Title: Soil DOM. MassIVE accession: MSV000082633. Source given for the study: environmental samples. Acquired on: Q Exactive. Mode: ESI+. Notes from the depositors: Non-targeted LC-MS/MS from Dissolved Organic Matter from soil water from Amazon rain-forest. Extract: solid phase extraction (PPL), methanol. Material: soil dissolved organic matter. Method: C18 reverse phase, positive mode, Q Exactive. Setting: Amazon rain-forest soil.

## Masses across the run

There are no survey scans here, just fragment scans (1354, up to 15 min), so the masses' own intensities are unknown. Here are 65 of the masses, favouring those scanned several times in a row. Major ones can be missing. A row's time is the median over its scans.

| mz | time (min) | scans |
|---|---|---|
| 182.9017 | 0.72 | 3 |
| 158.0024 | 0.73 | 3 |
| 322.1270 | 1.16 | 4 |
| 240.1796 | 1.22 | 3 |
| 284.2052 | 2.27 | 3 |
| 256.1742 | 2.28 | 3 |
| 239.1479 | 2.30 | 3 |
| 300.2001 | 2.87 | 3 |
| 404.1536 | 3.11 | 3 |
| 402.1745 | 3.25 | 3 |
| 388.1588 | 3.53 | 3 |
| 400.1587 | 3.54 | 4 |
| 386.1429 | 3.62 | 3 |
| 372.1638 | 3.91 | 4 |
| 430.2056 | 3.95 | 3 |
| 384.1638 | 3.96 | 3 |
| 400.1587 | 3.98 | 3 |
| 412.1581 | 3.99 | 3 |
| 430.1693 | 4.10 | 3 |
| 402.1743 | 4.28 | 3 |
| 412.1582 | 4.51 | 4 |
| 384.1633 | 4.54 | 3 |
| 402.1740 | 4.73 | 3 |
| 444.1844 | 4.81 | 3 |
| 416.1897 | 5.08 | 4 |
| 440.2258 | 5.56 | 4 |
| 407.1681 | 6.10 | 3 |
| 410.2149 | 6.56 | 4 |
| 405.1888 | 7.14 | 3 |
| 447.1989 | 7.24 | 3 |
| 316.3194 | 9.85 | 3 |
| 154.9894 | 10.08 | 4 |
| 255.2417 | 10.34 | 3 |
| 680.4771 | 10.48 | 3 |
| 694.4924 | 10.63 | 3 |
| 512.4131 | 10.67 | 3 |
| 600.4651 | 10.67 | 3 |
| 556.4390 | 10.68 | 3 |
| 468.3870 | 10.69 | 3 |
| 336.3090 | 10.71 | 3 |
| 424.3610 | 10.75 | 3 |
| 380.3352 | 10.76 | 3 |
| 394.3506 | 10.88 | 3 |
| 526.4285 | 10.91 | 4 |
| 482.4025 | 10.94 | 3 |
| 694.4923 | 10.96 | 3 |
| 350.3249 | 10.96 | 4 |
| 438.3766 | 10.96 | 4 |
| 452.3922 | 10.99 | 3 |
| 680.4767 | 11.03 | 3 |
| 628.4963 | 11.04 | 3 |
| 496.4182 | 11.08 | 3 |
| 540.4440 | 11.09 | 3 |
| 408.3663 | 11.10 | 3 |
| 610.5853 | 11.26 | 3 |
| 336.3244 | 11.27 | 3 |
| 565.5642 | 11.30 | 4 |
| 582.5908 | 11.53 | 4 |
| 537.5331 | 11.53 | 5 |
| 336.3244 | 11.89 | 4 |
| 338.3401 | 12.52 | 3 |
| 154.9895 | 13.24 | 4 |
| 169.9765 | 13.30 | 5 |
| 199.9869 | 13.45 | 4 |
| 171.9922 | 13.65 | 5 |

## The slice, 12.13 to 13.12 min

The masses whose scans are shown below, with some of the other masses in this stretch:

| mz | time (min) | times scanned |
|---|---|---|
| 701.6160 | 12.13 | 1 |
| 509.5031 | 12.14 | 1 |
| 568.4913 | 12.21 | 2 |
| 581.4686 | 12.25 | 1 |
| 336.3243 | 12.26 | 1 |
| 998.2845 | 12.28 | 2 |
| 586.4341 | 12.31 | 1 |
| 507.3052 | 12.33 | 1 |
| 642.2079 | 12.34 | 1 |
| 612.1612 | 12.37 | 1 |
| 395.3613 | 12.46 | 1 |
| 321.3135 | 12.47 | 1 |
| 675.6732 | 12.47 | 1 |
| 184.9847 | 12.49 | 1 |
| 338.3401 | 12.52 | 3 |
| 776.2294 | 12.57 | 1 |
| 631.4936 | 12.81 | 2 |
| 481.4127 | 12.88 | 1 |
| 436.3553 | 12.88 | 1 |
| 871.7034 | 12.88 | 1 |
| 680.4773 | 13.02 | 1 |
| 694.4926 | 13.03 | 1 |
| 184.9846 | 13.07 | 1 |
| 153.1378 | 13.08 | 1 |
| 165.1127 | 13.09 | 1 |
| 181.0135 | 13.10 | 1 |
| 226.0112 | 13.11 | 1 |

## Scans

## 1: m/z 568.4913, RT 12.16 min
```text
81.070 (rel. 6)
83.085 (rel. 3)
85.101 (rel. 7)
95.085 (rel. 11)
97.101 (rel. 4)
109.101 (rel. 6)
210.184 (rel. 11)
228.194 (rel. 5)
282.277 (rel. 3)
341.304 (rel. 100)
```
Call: Ion formula C34H66NO5+; adduct and structure open. Likely class: Glycerolipids.
Peak formulas, by exact mass: 81.070 = C6H9+ | 85.101 = C6H13+ | 95.085 = C7H11+ | 97.101 = C7H13+ | 109.101 = C8H13+ | 210.184 = C13H24NO+ | 228.194 = C13H26NO2+ | 341.304 = C21H41O3+

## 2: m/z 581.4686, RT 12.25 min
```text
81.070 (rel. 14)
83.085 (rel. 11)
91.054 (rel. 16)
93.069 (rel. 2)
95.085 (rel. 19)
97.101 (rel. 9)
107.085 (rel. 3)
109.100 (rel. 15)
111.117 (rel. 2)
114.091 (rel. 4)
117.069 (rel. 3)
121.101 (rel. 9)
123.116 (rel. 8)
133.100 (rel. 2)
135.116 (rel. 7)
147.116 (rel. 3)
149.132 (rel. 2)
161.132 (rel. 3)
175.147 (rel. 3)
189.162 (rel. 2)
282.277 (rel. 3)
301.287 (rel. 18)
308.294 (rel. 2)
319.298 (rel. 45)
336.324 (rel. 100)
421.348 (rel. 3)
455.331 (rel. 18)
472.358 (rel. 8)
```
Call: Tentative formulas, best first: C34H65N2O3S+, score 0.12. By mass alone: 135.116 C10H15+, 123.116 C9H15+, 121.101 C9H13+, 109.100 C8H13+, 97.101 C7H13+, 95.085 C7H11+, 91.054 C7H7+, 83.085 C6H11+, 81.070 C6H9+.

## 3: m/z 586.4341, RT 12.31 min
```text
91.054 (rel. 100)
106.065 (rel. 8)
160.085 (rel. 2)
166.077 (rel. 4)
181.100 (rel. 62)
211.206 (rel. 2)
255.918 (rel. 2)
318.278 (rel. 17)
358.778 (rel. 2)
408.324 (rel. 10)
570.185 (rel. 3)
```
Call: Tentative formulas, best first: C38H56N3O2+, score 0.15. By mass alone: 106.065 C7H8N+, 91.054 C7H7+.

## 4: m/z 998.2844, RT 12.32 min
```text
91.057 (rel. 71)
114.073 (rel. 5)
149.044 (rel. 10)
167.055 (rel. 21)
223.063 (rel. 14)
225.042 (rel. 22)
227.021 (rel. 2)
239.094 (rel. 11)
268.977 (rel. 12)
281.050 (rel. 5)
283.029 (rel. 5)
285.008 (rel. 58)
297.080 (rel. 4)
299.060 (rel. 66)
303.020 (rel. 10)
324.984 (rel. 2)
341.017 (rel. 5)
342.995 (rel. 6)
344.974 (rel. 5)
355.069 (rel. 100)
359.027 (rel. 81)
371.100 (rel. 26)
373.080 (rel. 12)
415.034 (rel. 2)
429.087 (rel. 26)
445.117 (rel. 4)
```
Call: Likely siloxane background ion.

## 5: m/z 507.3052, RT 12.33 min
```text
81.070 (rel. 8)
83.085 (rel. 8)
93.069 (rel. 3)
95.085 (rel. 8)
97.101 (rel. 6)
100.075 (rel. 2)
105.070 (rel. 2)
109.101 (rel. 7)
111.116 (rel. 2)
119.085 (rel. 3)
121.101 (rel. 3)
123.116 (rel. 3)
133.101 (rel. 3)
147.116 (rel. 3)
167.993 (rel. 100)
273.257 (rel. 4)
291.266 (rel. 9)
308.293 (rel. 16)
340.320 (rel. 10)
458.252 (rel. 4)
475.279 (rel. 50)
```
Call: Neutral losses: CH4O to 475.279. By mass alone: 109.101 C8H13+, 97.101 C7H13+, 95.085 C7H11+, 83.085 C6H11+, 81.070 C6H9+.

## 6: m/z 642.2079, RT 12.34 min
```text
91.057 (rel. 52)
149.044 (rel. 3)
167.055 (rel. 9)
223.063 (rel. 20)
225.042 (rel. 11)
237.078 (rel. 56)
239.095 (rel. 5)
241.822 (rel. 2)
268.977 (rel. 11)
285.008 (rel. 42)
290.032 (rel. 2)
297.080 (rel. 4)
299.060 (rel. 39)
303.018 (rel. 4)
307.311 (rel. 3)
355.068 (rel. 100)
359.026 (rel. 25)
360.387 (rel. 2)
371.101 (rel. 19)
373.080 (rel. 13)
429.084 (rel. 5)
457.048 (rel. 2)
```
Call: Likely siloxane background ion.

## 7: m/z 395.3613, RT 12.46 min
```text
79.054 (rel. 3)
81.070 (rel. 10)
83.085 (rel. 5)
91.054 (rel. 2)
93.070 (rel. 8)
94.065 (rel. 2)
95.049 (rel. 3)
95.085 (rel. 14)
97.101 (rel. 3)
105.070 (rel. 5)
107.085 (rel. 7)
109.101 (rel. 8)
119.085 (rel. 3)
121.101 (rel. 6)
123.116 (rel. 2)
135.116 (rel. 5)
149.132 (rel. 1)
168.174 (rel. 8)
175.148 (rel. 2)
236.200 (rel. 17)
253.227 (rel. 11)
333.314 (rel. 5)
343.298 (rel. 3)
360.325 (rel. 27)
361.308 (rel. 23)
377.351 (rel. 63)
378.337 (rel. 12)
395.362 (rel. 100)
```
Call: Ion formula C24H47N2O2+; adduct and structure open.
Peak formulas, by exact mass: 79.054 = C6H7+ | 81.070 = C6H9+ | 83.085 = C6H11+ | 93.070 = C7H9+ | 95.049 = C6H7O+ | 95.085 = C7H11+ | 97.101 = C7H13+ | 105.070 = C8H9+ | 107.085 = C8H11+ | 109.101 = C8H13+ | 119.085 = C9H11+ | 121.101 = C9H13+ | 135.116 = C10H15+ | 168.174 = C11H22N+ | 236.200 = C15H26NO+ | 253.227 = C15H29N2O+ | 333.314 = C23H41O+ loss of CH6N2O | 360.325 = C24H42NO+ loss of H2O + NH3 | 377.351 = C24H45N2O+ loss of H2O | 395.362 = C24H47N2O2+ (precursor)

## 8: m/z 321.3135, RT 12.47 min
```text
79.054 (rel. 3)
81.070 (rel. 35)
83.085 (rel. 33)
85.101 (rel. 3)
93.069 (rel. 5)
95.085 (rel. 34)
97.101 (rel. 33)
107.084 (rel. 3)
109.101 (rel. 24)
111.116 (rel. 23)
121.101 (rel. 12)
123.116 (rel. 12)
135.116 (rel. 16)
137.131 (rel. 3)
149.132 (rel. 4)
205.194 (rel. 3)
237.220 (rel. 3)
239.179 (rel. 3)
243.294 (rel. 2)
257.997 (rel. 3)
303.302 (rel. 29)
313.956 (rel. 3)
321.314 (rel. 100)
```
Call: Ion formula C22H41O+; adduct and structure open. Likely class: Fatty Acyls. May be an in-source fragment.
Peak formulas, by exact mass: 79.054 = C6H7+ | 81.070 = C6H9+ | 83.085 = C6H11+ | 85.101 = C6H13+ | 93.069 = C7H9+ | 95.085 = C7H11+ | 97.101 = C7H13+ | 107.084 = C8H11+ | 109.101 = C8H13+ | 111.116 = C8H15+ | 121.101 = C9H13+ | 123.116 = C9H15+ | 135.116 = C10H15+ | 149.132 = C11H17+ | 205.194 = C15H25+ | 237.220 = C16H29O+ loss of C6H12 | 321.314 = C22H41O+ (precursor)

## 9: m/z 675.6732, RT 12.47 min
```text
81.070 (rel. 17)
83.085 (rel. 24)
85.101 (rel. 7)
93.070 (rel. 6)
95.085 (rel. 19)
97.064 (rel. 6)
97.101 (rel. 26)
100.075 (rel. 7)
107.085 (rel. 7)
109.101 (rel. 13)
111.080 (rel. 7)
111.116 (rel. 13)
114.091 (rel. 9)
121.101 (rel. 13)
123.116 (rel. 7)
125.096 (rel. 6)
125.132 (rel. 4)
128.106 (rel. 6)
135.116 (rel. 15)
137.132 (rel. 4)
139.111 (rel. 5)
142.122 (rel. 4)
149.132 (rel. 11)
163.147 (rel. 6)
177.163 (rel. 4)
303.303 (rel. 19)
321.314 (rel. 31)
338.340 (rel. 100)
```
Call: Ion formula C44H87N2O2+; adduct and structure open. Likely class: Fatty Acyls.
Peak formulas, by exact mass: 81.070 = C6H9+ | 83.085 = C6H11+ | 85.101 = C6H13+ | 93.070 = C7H9+ | 95.085 = C7H11+ | 97.064 = C6H9O+ | 97.101 = C7H13+ | 100.075 = C5H10NO+ | 107.085 = C8H11+ | 109.101 = C8H13+ | 111.080 = C7H11O+ | 111.116 = C8H15+ | 114.091 = C6H12NO+ | 121.101 = C9H13+ | 123.116 = C9H15+ | 125.096 = C8H13O+ | 125.132 = C9H17+ | 128.106 = C7H14NO+ | 135.116 = C10H15+ | 139.111 = C9H15O+ | 149.132 = C11H17+ | 163.147 = C12H19+ | 177.163 = C13H21+ | 303.303 = C22H39+ | 321.314 = C22H41O+ | 338.340 = C22H44NO+

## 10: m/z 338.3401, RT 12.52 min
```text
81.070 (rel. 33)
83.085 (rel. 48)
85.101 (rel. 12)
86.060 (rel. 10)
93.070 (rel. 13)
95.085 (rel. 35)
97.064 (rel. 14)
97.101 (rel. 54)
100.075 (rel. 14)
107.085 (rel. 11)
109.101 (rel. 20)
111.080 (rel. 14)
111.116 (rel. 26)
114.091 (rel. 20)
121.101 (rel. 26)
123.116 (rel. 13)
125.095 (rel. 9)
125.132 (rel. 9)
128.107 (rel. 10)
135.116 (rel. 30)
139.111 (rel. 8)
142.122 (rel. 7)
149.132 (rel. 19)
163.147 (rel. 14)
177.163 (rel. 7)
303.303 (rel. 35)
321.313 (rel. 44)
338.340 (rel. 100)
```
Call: Ion formula C22H44NO+; adduct and structure open. Likely class: Fatty Acyls. May be an in-source fragment.
Peak formulas, by exact mass: 81.070 = C6H9+ | 83.085 = C6H11+ | 85.101 = C6H13+ | 86.060 = C4H8NO+ | 93.070 = C7H9+ | 95.085 = C7H11+ | 97.064 = C6H9O+ | 97.101 = C7H13+ | 100.075 = C5H10NO+ | 107.085 = C8H11+ | 109.101 = C8H13+ | 111.080 = C7H11O+ | 111.116 = C8H15+ | 114.091 = C6H12NO+ | 121.101 = C9H13+ | 123.116 = C9H15+ | 125.095 = C8H13O+ | 125.132 = C9H17+ | 128.107 = C7H14NO+ | 135.116 = C10H15+ | 139.111 = C9H15O+ | 142.122 = C8H16NO+ | 149.132 = C11H17+ | 163.147 = C12H19+ | 177.163 = C13H21+ | 303.303 = C22H39+ loss of H2O + NH3 | 321.313 = C22H41O+ loss of NH3 | 338.340 = C22H44NO+ (precursor)

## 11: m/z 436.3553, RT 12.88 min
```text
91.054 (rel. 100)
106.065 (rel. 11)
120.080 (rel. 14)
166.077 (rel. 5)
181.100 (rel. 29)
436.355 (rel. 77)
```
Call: Ion formula C30H46NO+; adduct and structure open.
Peak formulas, by exact mass: 91.054 = C7H7+ | 106.065 = C7H8N+ | 120.080 = C8H10N+ | 181.100 = C14H13+ | 436.355 = C30H46NO+ (precursor)

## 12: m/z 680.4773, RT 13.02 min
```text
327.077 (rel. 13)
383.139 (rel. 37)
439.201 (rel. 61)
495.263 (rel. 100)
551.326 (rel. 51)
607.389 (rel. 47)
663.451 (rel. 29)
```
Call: [M+NH4]+ of C42H63O4P: Tris(2,4-di-tert-butylphenyl)phosphate, CC(C)(C)c1ccc(OP(=O)(Oc2ccc(C(C)(C)C)cc2C(C)(C)C)Oc2ccc(C(C)(C)C)cc2C(C)(C)C)c(C(C)(C)C)c1, or an isomer much like it. Likely class: Organic phosphoric acids and derivatives.
Peak formulas, by exact mass: 327.077 = C18H16O4P+ | 383.139 = C22H24O4P+ | 439.201 = C26H32O4P+ | 495.263 = C30H40O4P+ | 551.326 = C34H48O4P+ | 607.389 = C38H56O4P+ loss of C4H11N | 663.451 = C42H64O4P+ loss of NH3
Chance of each structure for C42H63O4P [M+NH4]+: 0.42 Tris(2,4-di-tert-butylphenyl)phosphate, CC(C)(C)c1ccc(OP(=O)(Oc2ccc(C(C)(C)C)cc2C(C)(C)C)Oc2ccc(C(C)(C)C)cc2C(C)(C)C)c(C(C)(C)C)c1 | 0.58 none of these

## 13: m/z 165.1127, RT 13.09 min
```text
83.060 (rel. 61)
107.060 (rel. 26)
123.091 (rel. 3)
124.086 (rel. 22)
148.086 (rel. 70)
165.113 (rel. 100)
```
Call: Ion formula C8H13N4+; adduct and structure open.
Peak formulas, by exact mass: 83.060 = C4H7N2+ loss of C4H6N2 | 107.060 = C6H7N2+ loss of C2H6N2 | 123.091 = C7H11N2+ loss of CH2N2 | 124.086 = C6H10N3+ loss of C2H3N | 148.086 = C8H10N3+ loss of NH3 | 165.113 = C8H13N4+ (precursor)

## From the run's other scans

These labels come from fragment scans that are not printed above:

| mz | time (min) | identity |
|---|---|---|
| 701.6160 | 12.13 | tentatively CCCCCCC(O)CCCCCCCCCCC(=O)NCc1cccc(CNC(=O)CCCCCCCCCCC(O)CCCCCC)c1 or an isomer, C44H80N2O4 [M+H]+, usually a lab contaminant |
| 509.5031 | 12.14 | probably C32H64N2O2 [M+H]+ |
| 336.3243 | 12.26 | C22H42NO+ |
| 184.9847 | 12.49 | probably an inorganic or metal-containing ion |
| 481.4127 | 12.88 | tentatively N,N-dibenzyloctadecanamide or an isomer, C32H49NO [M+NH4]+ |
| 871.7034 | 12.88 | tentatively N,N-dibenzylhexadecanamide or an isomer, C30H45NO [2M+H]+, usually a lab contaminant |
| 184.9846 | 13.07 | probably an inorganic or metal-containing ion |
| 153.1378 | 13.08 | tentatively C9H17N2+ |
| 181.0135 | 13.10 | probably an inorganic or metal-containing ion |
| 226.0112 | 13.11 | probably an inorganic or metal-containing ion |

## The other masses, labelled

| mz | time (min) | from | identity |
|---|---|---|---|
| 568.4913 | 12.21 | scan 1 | C34H66NO5+ |
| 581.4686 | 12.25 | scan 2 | unknown |
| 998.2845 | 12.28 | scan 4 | probably a siloxane background ion |
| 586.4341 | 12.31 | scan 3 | unknown |
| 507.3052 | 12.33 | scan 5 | unknown |
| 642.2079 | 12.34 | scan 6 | probably a siloxane background ion |
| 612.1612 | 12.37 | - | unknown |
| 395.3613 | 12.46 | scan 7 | C24H47N2O2+ |
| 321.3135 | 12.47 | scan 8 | C22H41O+ |
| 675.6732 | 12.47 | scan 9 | C44H87N2O2+ |
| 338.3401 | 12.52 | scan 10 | C22H44NO+ |
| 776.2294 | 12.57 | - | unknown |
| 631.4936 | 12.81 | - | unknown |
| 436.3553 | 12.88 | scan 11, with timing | probably [M+H]+ of the molecule that gives 871.7034 (tentatively N,N-dibenzylhexadecanamide or an isomer), usually a lab contaminant |
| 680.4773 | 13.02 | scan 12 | Tris(2,4-di-tert-butylphenyl)phosphate or an isomer, C42H63O4P [M+NH4]+, usually a lab contaminant |
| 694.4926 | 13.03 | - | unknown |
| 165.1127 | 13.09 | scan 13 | C8H13N4+ |

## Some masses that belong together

- At 12.88 min, 2 masses probably come from one molecule, tentatively N,N-dibenzylhexadecanamide or an isomer (C30H45NO), usually a lab contaminant: 871.7034 [2M+H]+ and 436.3553 [M+H]+.